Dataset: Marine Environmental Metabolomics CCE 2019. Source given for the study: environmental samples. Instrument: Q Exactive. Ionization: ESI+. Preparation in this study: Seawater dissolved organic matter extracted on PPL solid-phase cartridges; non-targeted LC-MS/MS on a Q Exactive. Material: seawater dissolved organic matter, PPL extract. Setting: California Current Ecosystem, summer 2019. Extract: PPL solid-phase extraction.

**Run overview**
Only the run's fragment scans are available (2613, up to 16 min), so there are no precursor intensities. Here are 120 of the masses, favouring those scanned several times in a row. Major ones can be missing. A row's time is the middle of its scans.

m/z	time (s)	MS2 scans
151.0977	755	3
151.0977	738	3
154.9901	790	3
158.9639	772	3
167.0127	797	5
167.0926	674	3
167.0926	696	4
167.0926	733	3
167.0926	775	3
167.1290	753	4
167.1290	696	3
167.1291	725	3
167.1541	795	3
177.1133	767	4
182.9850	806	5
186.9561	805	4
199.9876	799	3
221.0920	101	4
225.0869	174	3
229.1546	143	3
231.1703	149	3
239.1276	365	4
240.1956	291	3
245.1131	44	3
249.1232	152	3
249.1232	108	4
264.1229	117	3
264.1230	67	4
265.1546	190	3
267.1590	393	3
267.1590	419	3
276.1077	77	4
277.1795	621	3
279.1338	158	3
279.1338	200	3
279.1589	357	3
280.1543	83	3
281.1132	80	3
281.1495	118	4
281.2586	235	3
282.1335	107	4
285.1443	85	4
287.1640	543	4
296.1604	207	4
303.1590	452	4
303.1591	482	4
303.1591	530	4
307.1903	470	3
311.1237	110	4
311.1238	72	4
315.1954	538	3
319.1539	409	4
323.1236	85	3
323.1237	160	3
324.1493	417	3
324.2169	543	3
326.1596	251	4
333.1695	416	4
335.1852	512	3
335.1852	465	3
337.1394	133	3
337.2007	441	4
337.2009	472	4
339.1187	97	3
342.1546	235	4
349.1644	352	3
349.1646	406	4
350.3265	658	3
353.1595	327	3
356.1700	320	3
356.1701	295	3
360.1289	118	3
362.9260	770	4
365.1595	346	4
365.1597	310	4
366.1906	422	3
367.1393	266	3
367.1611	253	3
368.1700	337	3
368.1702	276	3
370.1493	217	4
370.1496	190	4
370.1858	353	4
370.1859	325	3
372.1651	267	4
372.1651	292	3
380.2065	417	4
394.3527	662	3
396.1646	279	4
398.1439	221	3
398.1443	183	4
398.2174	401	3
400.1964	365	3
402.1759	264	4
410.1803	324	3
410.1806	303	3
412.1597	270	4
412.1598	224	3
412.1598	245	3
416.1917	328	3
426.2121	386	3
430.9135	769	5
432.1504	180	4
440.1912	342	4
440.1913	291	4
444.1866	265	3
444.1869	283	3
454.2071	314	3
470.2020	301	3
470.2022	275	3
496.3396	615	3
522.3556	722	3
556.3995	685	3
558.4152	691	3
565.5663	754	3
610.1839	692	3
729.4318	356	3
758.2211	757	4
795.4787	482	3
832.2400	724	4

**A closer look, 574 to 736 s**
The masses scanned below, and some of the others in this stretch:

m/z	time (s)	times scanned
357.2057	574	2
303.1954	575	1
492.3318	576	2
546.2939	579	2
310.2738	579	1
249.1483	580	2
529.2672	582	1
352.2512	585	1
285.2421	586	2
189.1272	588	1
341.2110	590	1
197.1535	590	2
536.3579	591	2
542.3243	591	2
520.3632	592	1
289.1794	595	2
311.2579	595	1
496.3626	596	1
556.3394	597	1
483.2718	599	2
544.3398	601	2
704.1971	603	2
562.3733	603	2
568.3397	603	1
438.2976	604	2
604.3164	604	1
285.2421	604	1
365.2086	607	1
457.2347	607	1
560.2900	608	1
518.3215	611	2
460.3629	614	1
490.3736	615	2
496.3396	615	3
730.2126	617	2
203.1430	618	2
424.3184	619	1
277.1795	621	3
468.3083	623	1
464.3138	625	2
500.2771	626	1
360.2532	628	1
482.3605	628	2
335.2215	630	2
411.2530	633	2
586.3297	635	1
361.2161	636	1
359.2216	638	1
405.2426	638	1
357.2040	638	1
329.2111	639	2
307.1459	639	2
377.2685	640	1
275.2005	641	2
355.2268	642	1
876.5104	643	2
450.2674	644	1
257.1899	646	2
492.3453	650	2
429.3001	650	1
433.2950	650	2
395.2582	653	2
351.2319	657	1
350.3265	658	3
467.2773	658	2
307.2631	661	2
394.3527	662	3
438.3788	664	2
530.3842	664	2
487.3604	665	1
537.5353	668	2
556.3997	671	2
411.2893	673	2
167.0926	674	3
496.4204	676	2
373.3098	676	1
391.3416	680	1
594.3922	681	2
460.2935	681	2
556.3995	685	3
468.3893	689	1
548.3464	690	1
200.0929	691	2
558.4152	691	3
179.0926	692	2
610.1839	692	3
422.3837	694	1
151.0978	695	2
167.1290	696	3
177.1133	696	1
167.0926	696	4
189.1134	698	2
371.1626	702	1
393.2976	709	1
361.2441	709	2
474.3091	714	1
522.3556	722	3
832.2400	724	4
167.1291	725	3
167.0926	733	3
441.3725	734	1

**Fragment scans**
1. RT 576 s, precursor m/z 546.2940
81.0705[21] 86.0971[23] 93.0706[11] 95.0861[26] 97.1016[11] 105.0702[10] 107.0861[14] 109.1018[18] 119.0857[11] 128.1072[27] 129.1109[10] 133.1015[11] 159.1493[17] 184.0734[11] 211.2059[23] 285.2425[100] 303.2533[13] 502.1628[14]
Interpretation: Composition C23H48NO11S+; not identified further. Confidence 0.97. Class: Glycerolipids. A better scan would help confirm this.
Annotated peaks:
- 303.2533 C17H35O4+
- 285.2425 C17H33O3+
- 211.2059 C14H27O+
- 119.0857 C9H11+
- 109.1018 C8H13+
- 107.0861 C8H11+
- 105.0702 C8H9+
- 97.1016 C7H13+
- 95.0861 C7H11+
- 93.0706 C7H9+
- 81.0705 C6H9+

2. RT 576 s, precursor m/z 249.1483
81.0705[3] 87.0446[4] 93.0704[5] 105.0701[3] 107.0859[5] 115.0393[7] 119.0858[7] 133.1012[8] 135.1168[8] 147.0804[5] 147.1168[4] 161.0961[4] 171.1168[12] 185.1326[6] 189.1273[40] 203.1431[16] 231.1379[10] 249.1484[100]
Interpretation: Composition C15H21O3+; not identified further. Confidence 1.00.
Annotated peaks:
- 249.1484 C15H21O3+ precursor
- 231.1379 C15H19O2+ loss of H2O
- 203.1431 C14H19O+ loss of CH2O2
- 189.1273 C13H17O+ loss of C2H4O2
- 185.1326 C14H17+ loss of CH2O2 + H2O
- 171.1168 C13H15+ loss of C2H6O3
- 161.0961 C11H13O+ loss of C4H8O2
- 147.1168 C11H15+ loss of C4H6O3
- 147.0804 C10H11O+ loss of C5H10O2
- 135.1168 C10H15+ loss of C5H6O3
- 119.0858 C9H11+ loss of C6H10O3
- 115.0393 C5H7O3+ loss of C10H14
- 107.0859 C8H11+ loss of C7H10O3
- 105.0701 C8H9+ loss of C7H12O3
- 93.0704 C7H9+ loss of C8H12O3
- 87.0446 C4H7O2+ loss of C11H14O
- 81.0705 C6H9+ loss of C9H12O3

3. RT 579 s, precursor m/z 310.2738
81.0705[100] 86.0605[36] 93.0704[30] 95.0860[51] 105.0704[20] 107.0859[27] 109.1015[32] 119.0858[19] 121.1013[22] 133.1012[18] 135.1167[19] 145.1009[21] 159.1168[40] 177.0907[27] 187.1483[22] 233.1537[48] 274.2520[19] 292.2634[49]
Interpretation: Composition C19H36NO2+; not identified further. Confidence 0.99.
Annotated peaks:
- 292.2634 C19H34NO+ loss of H2O
- 159.1168 C12H15+
- 135.1167 C10H15+ loss of C9H21NO2
- 119.0858 C9H11+
- 109.1015 C8H13+
- 107.0859 C8H11+
- 105.0704 C8H9+
- 95.0860 C7H11+
- 93.0704 C7H9+
- 86.0605 C4H8NO+
- 81.0705 C6H9+

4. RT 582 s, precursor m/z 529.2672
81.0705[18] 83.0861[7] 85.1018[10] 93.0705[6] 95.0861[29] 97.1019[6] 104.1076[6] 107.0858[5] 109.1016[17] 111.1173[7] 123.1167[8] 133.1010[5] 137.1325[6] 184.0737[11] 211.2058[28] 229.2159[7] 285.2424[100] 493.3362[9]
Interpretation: Likely the lipid SQMG 14:0 (C23H44O11S, [M+H]+). Confidence 0.79.
Annotated peaks:
- 285.2424 C17H33O3+
- 229.2159 C14H29O2+
- 211.2058 C14H27O+
- 137.1325 C10H17+
- 123.1167 C9H15+
- 111.1173 C8H15+
- 109.1016 C8H13+
- 107.0858 C8H11+
- 97.1019 C7H13+
- 95.0861 C7H11+
- 93.0705 C7H9+
- 85.1018 C6H13+
- 83.0861 C6H11+
- 81.0705 C6H9+

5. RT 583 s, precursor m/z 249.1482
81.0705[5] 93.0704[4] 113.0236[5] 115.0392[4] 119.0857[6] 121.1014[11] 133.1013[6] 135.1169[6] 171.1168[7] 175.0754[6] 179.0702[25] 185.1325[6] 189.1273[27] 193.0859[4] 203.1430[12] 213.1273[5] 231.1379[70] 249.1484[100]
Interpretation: Composition C15H21O3+; not identified further. Confidence 1.00.
Annotated peaks:
- 249.1484 C15H21O3+ precursor
- 231.1379 C15H19O2+ loss of H2O
- 213.1273 C15H17O+ loss of 2 H2O
- 203.1430 C14H19O+ loss of CH2O2
- 193.0859 C11H13O3+ loss of C4H8
- 189.1273 C13H17O+ loss of C2H4O2
- 185.1325 C14H17+ loss of CH2O2 + H2O
- 179.0702 C10H11O3+ loss of C5H10
- 175.0754 C11H11O2+ loss of C4H10O
- 171.1168 C13H15+ loss of C2H6O3
- 135.1169 C10H15+ loss of C5H6O3
- 119.0857 C9H11+ loss of C6H10O3
- 115.0392 C5H7O3+ loss of C10H14
- 113.0236 C5H5O3+ loss of C10H16
- 93.0704 C7H9+ loss of C8H12O3
- 81.0705 C6H9+ loss of C9H12O3

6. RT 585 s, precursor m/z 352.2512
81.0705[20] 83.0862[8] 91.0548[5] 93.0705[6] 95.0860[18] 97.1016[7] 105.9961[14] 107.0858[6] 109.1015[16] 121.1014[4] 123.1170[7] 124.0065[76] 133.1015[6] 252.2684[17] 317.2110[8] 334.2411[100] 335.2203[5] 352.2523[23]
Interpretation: C17H38NO4S+; most likely C17H37NO4S as [M+H]+. No structure assigned. Confidence 0.96. Class: Organic sulfonic acids and derivatives.
Annotated peaks:
- 352.2523 C17H38NO4S+ precursor
- 334.2411 C17H36NO3S+ loss of H2O
- 252.2684 C17H34N+
- 124.0065 C2H6NO3S+
- 123.1170 C9H15+
- 109.1015 C8H13+
- 107.0858 C8H11+
- 105.9961 C2H4NO2S+
- 97.1016 C7H13+
- 95.0860 C7H11+
- 93.0705 C7H9+
- 91.0548 C7H7+
- 83.0862 C6H11+
- 81.0705 C6H9+

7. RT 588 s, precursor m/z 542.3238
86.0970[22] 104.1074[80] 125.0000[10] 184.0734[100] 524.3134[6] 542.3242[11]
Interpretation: LPC 20:5, C28H48NO7P, [M+H]+; lysophosphatidylcholine by its class-specific fragments.
Annotated peaks:
- 542.3242 C28H49NO7P+ precursor
- 184.0734 C5H15NO4P+
- 125.0000 C2H6O4P+
- 104.1074 C5H14NO+
- 86.0970 C5H12N+

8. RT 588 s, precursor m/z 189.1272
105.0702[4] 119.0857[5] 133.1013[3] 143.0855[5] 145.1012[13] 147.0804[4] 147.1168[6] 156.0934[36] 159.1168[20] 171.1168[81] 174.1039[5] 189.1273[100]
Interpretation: Composition C13H17O+; not identified further. May be an in-source fragment. Confidence 1.00.
Annotated peaks:
- 189.1273 C13H17O+ precursor
- 171.1168 C13H15+ loss of H2O
- 159.1168 C12H15+ loss of CH2O
- 156.0934 C12H12+•
- 147.1168 C11H15+ loss of C2H2O
- 147.0804 C10H11O+ loss of C3H6
- 143.0855 C11H11+ loss of C2H6O
- 119.0857 C9H11+ loss of C4H6O
- 105.0702 C8H9+ loss of C5H8O

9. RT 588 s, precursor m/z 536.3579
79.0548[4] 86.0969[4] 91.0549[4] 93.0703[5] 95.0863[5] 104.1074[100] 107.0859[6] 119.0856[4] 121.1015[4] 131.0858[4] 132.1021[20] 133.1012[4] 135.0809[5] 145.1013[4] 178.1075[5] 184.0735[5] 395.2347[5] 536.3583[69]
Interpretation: Composition C30H50NO7+; not identified further. Confidence 0.99.
Annotated peaks:
- 536.3583 C30H50NO7+ precursor
- 178.1075 C7H16NO4+
- 135.0809 C9H11O+
- 132.1021 C6H14NO2+
- 131.0858 C10H11+
- 119.0856 C9H11+
- 107.0859 C8H11+
- 104.1074 C5H14NO+
- 95.0863 C7H11+
- 93.0703 C7H9+
- 91.0549 C7H7+
- 86.0969 C5H12N+

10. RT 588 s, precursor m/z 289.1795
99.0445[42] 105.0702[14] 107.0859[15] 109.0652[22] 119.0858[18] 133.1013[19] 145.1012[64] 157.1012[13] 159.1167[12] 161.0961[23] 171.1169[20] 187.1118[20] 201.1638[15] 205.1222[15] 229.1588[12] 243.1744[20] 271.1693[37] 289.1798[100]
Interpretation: Composition C18H25O3+; not identified further. Confidence 1.00.
Annotated peaks:
- 289.1798 C18H25O3+ precursor
- 271.1693 C18H23O2+ loss of H2O
- 243.1744 C17H23O+ loss of CH2O2
- 229.1588 C16H21O+ loss of C2H4O2
- 205.1222 C13H17O2+ loss of C5H8O
- 201.1638 C15H21+ loss of C3H4O3
- 187.1118 C13H15O+ loss of C5H10O2
- 171.1169 C13H15+ loss of C5H10O3
- 161.0961 C11H13O+ loss of C7H12O2
- 159.1167 C12H15+ loss of C6H10O3
- 119.0858 C9H11+ loss of C9H14O3
- 109.0652 C7H9O+ loss of C11H16O2
- 107.0859 C8H11+ loss of C10H14O3
- 105.0702 C8H9+ loss of C10H16O3
- 99.0445 C5H7O2+ loss of C13H18O

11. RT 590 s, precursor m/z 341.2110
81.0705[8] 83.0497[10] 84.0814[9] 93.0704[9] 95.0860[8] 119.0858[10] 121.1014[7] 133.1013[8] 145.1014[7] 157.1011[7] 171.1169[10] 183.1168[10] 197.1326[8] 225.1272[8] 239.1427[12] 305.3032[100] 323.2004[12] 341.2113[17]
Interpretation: Composition C22H29O3+; not identified further. Much of the strong signal is not assigned to this ion.

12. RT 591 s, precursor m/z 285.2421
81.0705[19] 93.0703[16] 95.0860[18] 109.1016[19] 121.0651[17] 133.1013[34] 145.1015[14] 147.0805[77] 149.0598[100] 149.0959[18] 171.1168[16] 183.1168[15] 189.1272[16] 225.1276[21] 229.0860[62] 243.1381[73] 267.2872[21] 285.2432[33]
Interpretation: Composition C17H33O3+; not identified further. A better scan would help confirm this.

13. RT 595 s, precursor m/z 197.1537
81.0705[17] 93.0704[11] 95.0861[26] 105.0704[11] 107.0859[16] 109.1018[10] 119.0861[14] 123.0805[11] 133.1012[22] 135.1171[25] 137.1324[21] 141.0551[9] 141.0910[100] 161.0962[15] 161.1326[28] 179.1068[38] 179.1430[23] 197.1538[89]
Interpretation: C12H21O2+; most likely C12H20O2 as [M+H]+. No structure assigned. Confidence 0.87.
Annotated peaks:
- 197.1538 C12H21O2+ precursor
- 179.1430 C12H19O+ loss of H2O
- 161.1326 C12H17+ loss of 2 H2O
- 141.0910 C8H13O2+ loss of C4H8
- 137.1324 C10H17+ loss of C2H4O2
- 135.1171 C10H15+ loss of C2H6O2
- 123.0805 C8H11O+ loss of C4H10O
- 119.0861 C9H11+
- 109.1018 C8H13+ loss of C4H8O2
- 107.0859 C8H11+ loss of C4H10O2
- 105.0704 C8H9+
- 95.0861 C7H11+ loss of C5H10O2
- 93.0704 C7H9+ loss of C5H12O2
- 81.0705 C6H9+ loss of C6H12O2

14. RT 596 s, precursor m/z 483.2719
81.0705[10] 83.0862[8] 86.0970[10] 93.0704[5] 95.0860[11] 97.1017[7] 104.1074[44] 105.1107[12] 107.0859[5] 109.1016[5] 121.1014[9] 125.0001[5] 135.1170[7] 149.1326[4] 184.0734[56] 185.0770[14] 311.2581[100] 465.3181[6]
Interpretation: Fragments with one fitting formula: 135.1170 C10H15+, 104.1074 C5H14NO+, 97.1017 C7H13+, 95.0860 C7H11+, 93.0704 C7H9+, 86.0970 C5H12N+, 83.0862 C6H11+, 81.0705 C6H9+. Commonly read as 104.1074 (choline), though other structures fit. No confident formula. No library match.

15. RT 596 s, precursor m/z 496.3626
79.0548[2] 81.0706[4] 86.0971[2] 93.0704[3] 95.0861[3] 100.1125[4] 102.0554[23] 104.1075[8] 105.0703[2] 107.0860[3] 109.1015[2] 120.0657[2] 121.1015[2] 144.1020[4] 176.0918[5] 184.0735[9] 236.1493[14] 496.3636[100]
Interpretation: LDGTS 18:3, C28H49NO6, [M+H]+; lyso-DGTS or lyso-DGTA betaine lipid by its class-specific fragments.
Annotated peaks:
- 496.3636 C28H50NO6+ precursor
- 236.1493 C10H22NO5+
- 176.0918 C7H14NO4+
- 144.1020 C7H14NO2+
- 120.0657 C4H10NO3+
- 109.1015 C8H13+
- 107.0860 C8H11+
- 105.0703 C8H9+
- 102.0554 C4H8NO2+
- 100.1125 C6H14N+
- 95.0861 C7H11+
- 93.0704 C7H9+
- 81.0706 C6H9+
- 79.0548 C6H7+

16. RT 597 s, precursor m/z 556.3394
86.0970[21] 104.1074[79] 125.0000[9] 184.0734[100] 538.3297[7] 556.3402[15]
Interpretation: Fragments are those of a lysophosphatidylcholine. Mass fits LPC 21:5, C29H50NO7P, as [M+H]+. The chain is known only by its carbons and double bonds.
Annotated peaks:
- 556.3402 C29H51NO7P+ precursor
- 538.3297 C29H49NO6P+ loss of H2O
- 184.0734 C5H15NO4P+
- 125.0000 C2H6O4P+
- 104.1074 C5H14NO+
- 86.0970 C5H12N+

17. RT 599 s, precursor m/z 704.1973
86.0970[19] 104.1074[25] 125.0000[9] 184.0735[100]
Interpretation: Fragments with one fitting formula: 104.1074 C5H14NO+, 86.0970 C5H12N+. Commonly read as 104.1074 (choline), though other structures fit. No confident formula. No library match.

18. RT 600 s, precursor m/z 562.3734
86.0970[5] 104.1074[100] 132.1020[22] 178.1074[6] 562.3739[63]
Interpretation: [M+H]+ of C32H51NO7; a weak lead is LDGCC 22:6, CCC=CCC=CCC=CCC=CCC=CCC=CCCC(=O)OCC(O)COC(OCC[N+](C)(C)C)C(=O)[O-] or something close to it. Confidence 0.66. Class: Glycerolipids.
Annotated peaks:
- 562.3739 C32H52NO7+ precursor
- 178.1074 C7H16NO4+
- 132.1020 C6H14NO2+
- 104.1074 C5H14NO+
- 86.0970 C5H12N+

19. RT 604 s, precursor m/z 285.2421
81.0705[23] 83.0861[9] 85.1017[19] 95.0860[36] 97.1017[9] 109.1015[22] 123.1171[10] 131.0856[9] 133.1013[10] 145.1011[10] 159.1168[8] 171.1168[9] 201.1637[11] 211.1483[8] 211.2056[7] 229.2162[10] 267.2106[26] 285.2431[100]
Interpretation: Composition C17H33O3+; not identified further. A better scan would help confirm this. Confidence 0.98.
Annotated peaks:
- 285.2431 C17H33O3+ precursor
- 229.2162 C14H29O2+ loss of C3H4O
- 211.2056 C14H27O+ loss of C3H6O2
- 201.1637 C15H21+
- 131.0856 C10H11+
- 123.1171 C9H15+ loss of C8H18O3
- 109.1015 C8H13+ loss of C9H20O3
- 97.1017 C7H13+ loss of C10H20O3
- 95.0860 C7H11+ loss of C10H22O3
- 85.1017 C6H13+
- 83.0861 C6H11+
- 81.0705 C6H9+

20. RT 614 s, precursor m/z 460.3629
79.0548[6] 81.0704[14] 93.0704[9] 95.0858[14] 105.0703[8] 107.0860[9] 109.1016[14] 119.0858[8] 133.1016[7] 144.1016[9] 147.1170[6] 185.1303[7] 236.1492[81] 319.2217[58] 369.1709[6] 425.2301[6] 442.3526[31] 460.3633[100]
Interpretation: Level 3: LDGTS 15:0 | C25H49NO6 | [M+H]+.
Annotated peaks:
- 460.3633 C25H50NO6+ precursor
- 442.3526 C25H48NO5+ loss of H2O
- 236.1492 C10H22NO5+
- 147.1170 C11H15+
- 144.1016 C7H14NO2+
- 119.0858 C9H11+
- 109.1016 C8H13+
- 107.0860 C8H11+
- 105.0703 C8H9+
- 95.0858 C7H11+
- 93.0704 C7H9+
- 81.0704 C6H9+
- 79.0548 C6H7+

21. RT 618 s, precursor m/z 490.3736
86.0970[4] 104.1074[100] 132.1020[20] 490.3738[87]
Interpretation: [M+H]+ of C26H51NO7; probably LDGCC 16:0, CCCCCCCCCCCCCCCC(=O)OCC(O)COC(OCC[N+](C)(C)C)C(=O)[O-] or a near isomer. Confidence 0.84.
Annotated peaks:
- 490.3738 C26H52NO7+ precursor
- 132.1020 C6H14NO2+
- 104.1074 C5H14NO+

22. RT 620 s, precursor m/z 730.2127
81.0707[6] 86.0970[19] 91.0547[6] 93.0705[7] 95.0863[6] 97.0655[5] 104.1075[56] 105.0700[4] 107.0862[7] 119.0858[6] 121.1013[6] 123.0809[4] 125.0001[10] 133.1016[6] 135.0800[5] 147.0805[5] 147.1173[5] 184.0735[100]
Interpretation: Formula candidates: C38H36NO14+ 0.54. Assuming C38H36NO14+: assigned product ions: 147.1173 C11H15+, 147.0805 C10H11O+, 135.0800 C9H11O+, 123.0809 C8H11O+, 119.0858 C9H11+, 107.0862 C8H11+, 105.0700 C8H9+, 104.1075 C5H14NO+, 97.0655 C6H9O+, 95.0863 C7H11+, 93.0705 C7H9+, 91.0547 C7H7+, 86.0970 C5H12N+, 81.0707 C6H9+. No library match.

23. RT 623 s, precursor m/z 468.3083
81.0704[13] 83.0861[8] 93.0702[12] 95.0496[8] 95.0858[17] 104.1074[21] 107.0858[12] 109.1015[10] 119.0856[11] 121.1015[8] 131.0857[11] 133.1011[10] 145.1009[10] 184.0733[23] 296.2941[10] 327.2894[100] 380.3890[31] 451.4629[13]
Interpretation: Composition C22H47NO7P+; not identified further. Confidence 0.99. Class: Glycerophospholipids.
Annotated peaks:
- 327.2894 C20H39O3+ loss of C2H8NO4P
- 184.0733 C5H15NO4P+
- 131.0857 C10H11+
- 119.0856 C9H11+
- 109.1015 C8H13+
- 107.0858 C8H11+
- 104.1074 C5H14NO+
- 95.0858 C7H11+
- 95.0496 C6H7O+
- 93.0702 C7H9+
- 83.0861 C6H11+
- 81.0704 C6H9+

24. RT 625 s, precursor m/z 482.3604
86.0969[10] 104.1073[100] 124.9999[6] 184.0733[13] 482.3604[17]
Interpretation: Likely the lipid LPC O-16:0 (C24H52NO6P, [M+H]+). Confidence 0.84.
Annotated peaks:
- 482.3604 C24H53NO6P+ precursor
- 184.0733 C5H15NO4P+
- 124.9999 C2H6O4P+
- 104.1073 C5H14NO+
- 86.0969 C5H12N+

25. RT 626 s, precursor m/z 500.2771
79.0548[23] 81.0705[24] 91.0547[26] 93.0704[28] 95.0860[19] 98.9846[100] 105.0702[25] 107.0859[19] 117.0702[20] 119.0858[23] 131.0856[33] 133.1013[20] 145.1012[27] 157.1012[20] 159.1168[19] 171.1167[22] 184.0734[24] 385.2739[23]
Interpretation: Composition C25H43NO7P+; not identified further. Confidence 0.94. Class: Glycerophospholipids.
Annotated peaks:
- 184.0734 C5H15NO4P+
- 171.1167 C13H15+
- 159.1168 C12H15+
- 131.0856 C10H11+
- 119.0858 C9H11+
- 117.0702 C9H9+
- 107.0859 C8H11+
- 105.0702 C8H9+
- 98.9846 H4O4P+
- 95.0860 C7H11+
- 93.0704 C7H9+
- 91.0547 C7H7+
- 81.0705 C6H9+
- 79.0548 C6H7+

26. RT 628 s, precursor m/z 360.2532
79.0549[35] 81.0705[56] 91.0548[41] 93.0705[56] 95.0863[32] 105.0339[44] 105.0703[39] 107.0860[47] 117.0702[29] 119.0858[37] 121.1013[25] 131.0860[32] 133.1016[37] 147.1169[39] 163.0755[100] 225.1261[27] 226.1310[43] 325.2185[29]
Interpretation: Composition C22H34NO3+; not identified further. Confidence 1.00.
Annotated peaks:
- 163.0755 C10H11O2+ loss of C12H23NO
- 147.1169 C11H15+
- 131.0860 C10H11+
- 119.0858 C9H11+
- 117.0702 C9H9+
- 107.0860 C8H11+
- 105.0703 C8H9+
- 105.0339 C7H5O+
- 95.0863 C7H11+
- 93.0705 C7H9+
- 91.0548 C7H7+
- 81.0705 C6H9+
- 79.0549 C6H7+

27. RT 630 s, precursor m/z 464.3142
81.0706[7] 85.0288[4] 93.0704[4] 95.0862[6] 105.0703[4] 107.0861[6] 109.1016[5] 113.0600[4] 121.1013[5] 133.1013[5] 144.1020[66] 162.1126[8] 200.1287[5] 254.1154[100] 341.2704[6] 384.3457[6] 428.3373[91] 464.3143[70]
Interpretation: Fragments with one fitting formula: 162.1126 C7H16NO3+, 144.1020 C7H14NO2+, 109.1016 C8H13+, 107.0861 C8H11+, 95.0862 C7H11+. No confident formula. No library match.

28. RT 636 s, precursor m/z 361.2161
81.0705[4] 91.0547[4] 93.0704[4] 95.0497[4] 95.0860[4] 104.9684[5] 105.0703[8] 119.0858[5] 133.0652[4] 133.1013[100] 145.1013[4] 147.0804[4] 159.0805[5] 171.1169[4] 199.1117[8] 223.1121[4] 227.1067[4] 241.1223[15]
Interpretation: Ion formula probably C25H29O2+. Another ion of the same compound would help confirm this. Confidence 0.82.
Annotated peaks:
- 241.1223 C16H17O2+ loss of C9H12
- 199.1117 C14H15O+ loss of C11H14O
- 159.0805 C11H11O+
- 147.0804 C10H11O+
- 133.0652 C9H9O+
- 119.0858 C9H11+
- 105.0703 C8H9+
- 95.0497 C6H7O+
- 91.0547 C7H7+
- 81.0705 C6H9+

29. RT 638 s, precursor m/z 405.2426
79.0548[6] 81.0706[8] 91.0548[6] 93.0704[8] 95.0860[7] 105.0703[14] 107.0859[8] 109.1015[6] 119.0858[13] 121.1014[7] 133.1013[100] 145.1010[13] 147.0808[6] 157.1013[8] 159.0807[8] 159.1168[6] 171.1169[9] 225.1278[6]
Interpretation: C27H33O3+ fits the precursor's mass; [M+H]+ of C27H32O3. Structure not assigned.
Annotated peaks:
- 225.1278 C16H17O+ loss of C11H16O2
- 171.1169 C13H15+
- 159.1168 C12H15+
- 159.0807 C11H11O+
- 147.0808 C10H11O+
- 119.0858 C9H11+
- 109.1015 C8H13+
- 107.0859 C8H11+
- 105.0703 C8H9+
- 95.0860 C7H11+
- 93.0704 C7H9+
- 91.0548 C7H7+
- 81.0706 C6H9+
- 79.0548 C6H7+

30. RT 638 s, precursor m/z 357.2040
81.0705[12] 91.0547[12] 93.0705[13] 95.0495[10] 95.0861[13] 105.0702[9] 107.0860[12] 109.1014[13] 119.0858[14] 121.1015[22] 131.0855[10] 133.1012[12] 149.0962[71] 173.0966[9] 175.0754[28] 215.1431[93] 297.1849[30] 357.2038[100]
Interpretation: C20H30NaO4+; most likely C20H30O4 as [M+Na]+. No structure assigned. Another ion of the same compound would help confirm this. Confidence 0.79.
Annotated peaks:
- 357.2038 C20H30NaO4+ precursor
- 297.1849 C20H25O2+
- 215.1431 C15H19O+ loss of C5H11NaO3
- 175.0754 C11H11O2+ loss of C9H19NaO2
- 173.0966 C12H13O+ loss of C8H17NaO3
- 149.0962 C10H13O+
- 131.0855 C10H11+
- 119.0858 C9H11+
- 109.1014 C8H13+
- 107.0860 C8H11+
- 105.0702 C8H9+
- 95.0861 C7H11+
- 95.0495 C6H7O+
- 93.0705 C7H9+
- 91.0547 C7H7+
- 81.0705 C6H9+

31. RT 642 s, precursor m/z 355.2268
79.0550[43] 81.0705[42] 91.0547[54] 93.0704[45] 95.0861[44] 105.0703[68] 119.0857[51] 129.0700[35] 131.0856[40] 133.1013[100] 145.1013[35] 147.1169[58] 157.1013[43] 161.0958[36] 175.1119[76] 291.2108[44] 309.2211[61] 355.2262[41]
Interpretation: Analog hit: Exemestane | C=C1CC2C(CCC3(C)C(=O)CCC23)C2(C)C=CC(=O)C=C12 | [M+H]+ | delta +58.0419 | +C3H6O. (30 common, 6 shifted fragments) Formula C23H30O3, [M+H]+. Treat the relationship as a lead only.
Annotated peaks:
- 355.2262 C23H31O3+ precursor
- 175.1119 C12H15O+ loss of C11H16O2
- 161.0958 C11H13O+ loss of C12H18O2
- 147.1169 C11H15+
- 131.0856 C10H11+
- 129.0700 C10H9+
- 119.0857 C9H11+
- 105.0703 C8H9+
- 95.0861 C7H11+
- 93.0704 C7H9+
- 91.0547 C7H7+
- 81.0705 C6H9+
- 79.0550 C6H7+

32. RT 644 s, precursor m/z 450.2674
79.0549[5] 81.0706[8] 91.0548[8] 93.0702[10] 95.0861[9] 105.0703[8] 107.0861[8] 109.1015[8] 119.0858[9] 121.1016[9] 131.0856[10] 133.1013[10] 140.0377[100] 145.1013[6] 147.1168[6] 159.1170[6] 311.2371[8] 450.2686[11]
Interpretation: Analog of FA 22:6 amide of taurine; mass difference +14.0157, +CH2. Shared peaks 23, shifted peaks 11. Likely C25H39NO4S, observed as [M+H]+. Treat the relationship as a lead only.
Annotated peaks:
- 450.2686 C25H40NO4S+ precursor
- 311.2371 C22H31O+ loss of C3H9NO3S
- 159.1170 C12H15+
- 147.1168 C11H15+
- 140.0377 C3H10NO3S+
- 131.0856 C10H11+
- 119.0858 C9H11+
- 109.1015 C8H13+
- 107.0861 C8H11+
- 105.0703 C8H9+
- 95.0861 C7H11+
- 93.0702 C7H9+
- 91.0548 C7H7+
- 79.0549 C6H7+

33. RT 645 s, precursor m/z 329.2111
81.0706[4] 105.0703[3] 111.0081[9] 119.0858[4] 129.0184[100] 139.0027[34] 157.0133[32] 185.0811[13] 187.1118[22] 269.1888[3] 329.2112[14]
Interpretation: Composition C21H29O3+; not identified further. A better scan would help confirm this. Much of the strong signal is not assigned to this ion.

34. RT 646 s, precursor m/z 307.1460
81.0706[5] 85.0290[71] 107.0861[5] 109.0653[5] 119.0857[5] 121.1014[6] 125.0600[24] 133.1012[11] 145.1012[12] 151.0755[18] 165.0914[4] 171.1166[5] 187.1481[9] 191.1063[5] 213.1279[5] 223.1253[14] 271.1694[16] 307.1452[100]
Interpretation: Losses from the precursor: HCl to 271.1694. Fragments with one fitting formula: 165.0914 C10H13O2+, 125.0600 C7H9O2+, 119.0857 C9H11+, 109.0653 C7H9O+, 107.0861 C8H11+, 85.0290 C4H5O2+. Formula candidates: C18H24ClO2+ 0.23. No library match.

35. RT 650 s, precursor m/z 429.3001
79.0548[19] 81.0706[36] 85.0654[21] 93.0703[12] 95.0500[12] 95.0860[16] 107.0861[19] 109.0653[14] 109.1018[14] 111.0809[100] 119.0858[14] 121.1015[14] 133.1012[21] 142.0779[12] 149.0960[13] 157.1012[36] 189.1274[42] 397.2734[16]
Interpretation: C27H41O4+; most likely C27H40O4 as [M+H]+. No structure assigned. Confidence 0.85.
Annotated peaks:
- 189.1274 C13H17O+
- 149.0960 C10H13O+
- 142.0779 C11H10+•
- 119.0858 C9H11+
- 111.0809 C7H11O+
- 109.1018 C8H13+
- 109.0653 C7H9O+
- 107.0861 C8H11+
- 95.0860 C7H11+
- 95.0500 C6H7O+
- 93.0703 C7H9+
- 85.0654 C5H9O+
- 81.0706 C6H9+
- 79.0548 C6H7+

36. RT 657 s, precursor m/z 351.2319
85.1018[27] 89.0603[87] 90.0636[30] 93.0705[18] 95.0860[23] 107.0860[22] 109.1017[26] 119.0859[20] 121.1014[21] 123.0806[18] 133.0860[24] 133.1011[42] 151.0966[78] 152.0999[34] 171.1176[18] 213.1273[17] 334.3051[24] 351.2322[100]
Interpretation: Composition C24H31O2+; not identified further. Another ion of the same compound would help confirm this. Confidence 0.94.
Annotated peaks:
- 351.2322 C24H31O2+ precursor
- 213.1273 C15H17O+ loss of C9H14O
- 171.1176 C13H15+ loss of C11H16O2
- 123.0806 C8H11O+
- 119.0859 C9H11+
- 109.1017 C8H13+
- 107.0860 C8H11+
- 95.0860 C7H11+
- 93.0705 C7H9+
- 85.1018 C6H13+

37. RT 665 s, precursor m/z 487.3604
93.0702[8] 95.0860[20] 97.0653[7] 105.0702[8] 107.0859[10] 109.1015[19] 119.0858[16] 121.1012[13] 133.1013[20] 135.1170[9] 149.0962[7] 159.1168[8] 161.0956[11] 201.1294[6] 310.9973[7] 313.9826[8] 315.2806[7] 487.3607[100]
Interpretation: C25H52NaO7+; most likely C25H52O7 as [M+Na]+. No structure assigned. Confidence 0.93. Class: Organooxygen compounds. Another ion of the same compound would help confirm this.
Annotated peaks:
- 487.3607 C25H52NaO7+ precursor
- 161.0956 C11H13O+
- 159.1168 C12H15+
- 149.0962 C10H13O+
- 135.1170 C10H15+
- 119.0858 C9H11+
- 109.1015 C8H13+
- 107.0859 C8H11+
- 105.0702 C8H9+
- 97.0653 C6H9O+
- 95.0860 C7H11+
- 93.0702 C7H9+

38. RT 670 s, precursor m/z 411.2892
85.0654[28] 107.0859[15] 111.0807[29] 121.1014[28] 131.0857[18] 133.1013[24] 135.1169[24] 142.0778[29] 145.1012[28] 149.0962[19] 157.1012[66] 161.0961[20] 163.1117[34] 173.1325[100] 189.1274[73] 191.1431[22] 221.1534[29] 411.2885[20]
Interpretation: Composition C27H39O3+; not identified further. Confidence 1.00.
Annotated peaks:
- 411.2885 C27H39O3+ precursor
- 221.1534 C14H21O2+ loss of C13H18O
- 191.1431 C13H19O+
- 189.1274 C13H17O+
- 173.1325 C13H17+
- 163.1117 C11H15O+
- 161.0961 C11H13O+
- 149.0962 C10H13O+
- 142.0778 C11H10+•
- 135.1169 C10H15+
- 131.0857 C10H11+
- 111.0807 C7H11O+
- 107.0859 C8H11+
- 85.0654 C5H9O+

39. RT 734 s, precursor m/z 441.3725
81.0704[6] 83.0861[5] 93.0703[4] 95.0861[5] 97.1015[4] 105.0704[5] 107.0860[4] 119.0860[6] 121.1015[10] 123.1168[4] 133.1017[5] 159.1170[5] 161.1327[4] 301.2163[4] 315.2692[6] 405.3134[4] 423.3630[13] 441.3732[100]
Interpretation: Composition C30H49O2+; not identified further. Confidence 1.00.
Candidates for C30H48O2 [M+H]+, with the chance of each:
- Theonellasterol C, C=C1C(O)CCC2(C)C3=C(CCC12)C1C(=O)CC(C(C)CCC(CC)C(C)C)C1(C)CC3: 10%
- other: 90%
Annotated peaks:
- 441.3732 C30H49O2+ precursor
- 423.3630 C30H47O+ loss of H2O
- 315.2692 C22H35O+ loss of C8H14O
- 301.2163 C20H29O2+ loss of C10H20
- 161.1327 C12H17+
- 159.1170 C12H15+
- 123.1168 C9H15+
- 119.0860 C9H11+
- 107.0860 C8H11+
- 105.0704 C8H9+
- 97.1015 C7H13+
- 95.0861 C7H11+
- 93.0703 C7H9+
- 83.0861 C6H11+
- 81.0704 C6H9+

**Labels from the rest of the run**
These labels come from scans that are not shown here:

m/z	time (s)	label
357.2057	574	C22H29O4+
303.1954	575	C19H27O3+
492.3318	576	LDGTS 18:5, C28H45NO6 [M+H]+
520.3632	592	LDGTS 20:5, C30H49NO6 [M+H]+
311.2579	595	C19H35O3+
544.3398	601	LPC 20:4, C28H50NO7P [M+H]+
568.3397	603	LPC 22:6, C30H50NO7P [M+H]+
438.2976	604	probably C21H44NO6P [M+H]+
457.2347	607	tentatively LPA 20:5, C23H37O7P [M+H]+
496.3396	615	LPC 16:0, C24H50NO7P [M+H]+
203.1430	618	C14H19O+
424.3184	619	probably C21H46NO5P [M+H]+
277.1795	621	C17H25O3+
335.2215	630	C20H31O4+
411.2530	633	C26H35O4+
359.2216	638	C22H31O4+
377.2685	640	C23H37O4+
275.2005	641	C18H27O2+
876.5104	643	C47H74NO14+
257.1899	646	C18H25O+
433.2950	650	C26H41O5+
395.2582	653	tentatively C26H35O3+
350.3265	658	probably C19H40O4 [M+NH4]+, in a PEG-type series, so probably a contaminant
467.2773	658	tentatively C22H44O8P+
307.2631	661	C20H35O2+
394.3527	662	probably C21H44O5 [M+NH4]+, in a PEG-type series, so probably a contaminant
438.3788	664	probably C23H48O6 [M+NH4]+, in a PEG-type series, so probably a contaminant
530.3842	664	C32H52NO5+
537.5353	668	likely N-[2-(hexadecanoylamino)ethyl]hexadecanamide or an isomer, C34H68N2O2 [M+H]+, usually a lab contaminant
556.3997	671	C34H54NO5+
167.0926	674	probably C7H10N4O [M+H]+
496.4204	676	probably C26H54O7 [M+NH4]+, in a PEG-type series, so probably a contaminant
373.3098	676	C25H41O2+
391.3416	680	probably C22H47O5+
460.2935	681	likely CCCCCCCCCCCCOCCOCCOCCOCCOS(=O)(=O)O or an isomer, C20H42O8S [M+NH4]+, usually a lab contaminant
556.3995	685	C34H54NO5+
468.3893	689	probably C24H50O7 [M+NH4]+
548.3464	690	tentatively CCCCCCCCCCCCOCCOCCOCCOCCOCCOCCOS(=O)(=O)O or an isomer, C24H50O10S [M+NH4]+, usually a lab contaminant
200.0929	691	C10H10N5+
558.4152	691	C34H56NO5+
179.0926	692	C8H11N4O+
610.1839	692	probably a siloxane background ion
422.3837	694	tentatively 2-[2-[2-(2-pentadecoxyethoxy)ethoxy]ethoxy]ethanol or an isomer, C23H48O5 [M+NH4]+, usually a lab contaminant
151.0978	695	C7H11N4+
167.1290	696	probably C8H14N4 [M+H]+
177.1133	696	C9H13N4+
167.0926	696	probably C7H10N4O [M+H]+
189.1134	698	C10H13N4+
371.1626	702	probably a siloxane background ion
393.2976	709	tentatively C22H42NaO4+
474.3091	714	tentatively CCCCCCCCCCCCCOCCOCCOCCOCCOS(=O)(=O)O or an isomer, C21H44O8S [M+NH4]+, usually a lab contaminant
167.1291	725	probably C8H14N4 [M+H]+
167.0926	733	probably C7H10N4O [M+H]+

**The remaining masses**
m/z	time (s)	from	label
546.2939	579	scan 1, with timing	probably [M+NH4]+ of the molecule that gives 529.2672 (likely SQMG 14:0)
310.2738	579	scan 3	C19H36NO2+
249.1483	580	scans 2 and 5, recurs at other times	C15H21O3+ (perhaps background, or a peak's tail)
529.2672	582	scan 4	likely SQMG 14:0, C23H44O11S [M+H]+
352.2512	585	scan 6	probably C17H37NO4S [M+H]+
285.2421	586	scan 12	probably C17H33O3+
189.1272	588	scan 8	C13H17O+
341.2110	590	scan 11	probably C22H29O3+ (the spectrum may be mixed)
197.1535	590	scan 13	probably C12H20O2 [M+H]+
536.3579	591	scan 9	C30H50NO7+
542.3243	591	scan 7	LPC 20:5, C28H48NO7P [M+H]+
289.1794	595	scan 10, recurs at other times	C18H25O3+ (perhaps background, or a peak's tail)
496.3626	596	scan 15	LDGTS 18:3, C28H49NO6 [M+H]+
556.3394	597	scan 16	LPC 21:5, C29H50NO7P [M+H]+
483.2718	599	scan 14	unlabelled
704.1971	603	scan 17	unlabelled
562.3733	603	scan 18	tentatively LDGCC 22:6 or an isomer, C32H51NO7 [M+H]+
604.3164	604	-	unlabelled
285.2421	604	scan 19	probably C17H33O3+
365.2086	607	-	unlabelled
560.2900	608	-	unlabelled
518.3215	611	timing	probably [M+Na]+ of the molecule that gives 496.3396 (LPC 16:0)
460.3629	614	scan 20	LDGTS 15:0, C25H49NO6 [M+H]+
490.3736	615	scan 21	likely LDGCC 16:0 or an isomer, C26H51NO7 [M+H]+
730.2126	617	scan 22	unlabelled
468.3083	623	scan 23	C22H47NO7P+
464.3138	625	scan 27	unlabelled
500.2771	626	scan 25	C25H43NO7P+
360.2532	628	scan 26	C22H34NO3+
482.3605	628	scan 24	likely LPC O-16:0, C24H52NO6P [M+H]+
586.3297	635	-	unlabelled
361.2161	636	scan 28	tentatively C25H29O2+
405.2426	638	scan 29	probably C27H32O3 [M+H]+
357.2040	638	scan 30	probably C20H30O4 [M+Na]+
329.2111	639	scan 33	probably C21H29O3+ (the spectrum may be mixed)
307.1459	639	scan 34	unlabelled
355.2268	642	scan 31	probably C23H30O3 [M+H]+
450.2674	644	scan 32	probably C25H39NO4S [M+H]+
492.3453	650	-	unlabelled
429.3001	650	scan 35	probably C27H40O4 [M+H]+
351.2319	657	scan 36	probably C24H31O2+
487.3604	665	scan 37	probably C25H52O7 [M+Na]+
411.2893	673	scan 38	C27H39O3+
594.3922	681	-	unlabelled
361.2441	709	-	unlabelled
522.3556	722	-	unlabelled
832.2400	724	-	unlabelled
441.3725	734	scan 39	C30H49O2+

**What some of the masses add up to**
- At 582 s, 2 masses probably come from one molecule, likely SQMG 14:0 (C23H44O11S): 529.2672 [M+H]+ and 546.2939 [M+NH4]+.
- At 615 s, 2 masses probably come from one molecule, LPC 16:0 (C24H50NO7P): 496.3396 [M+H]+ and 518.3215 [M+Na]+.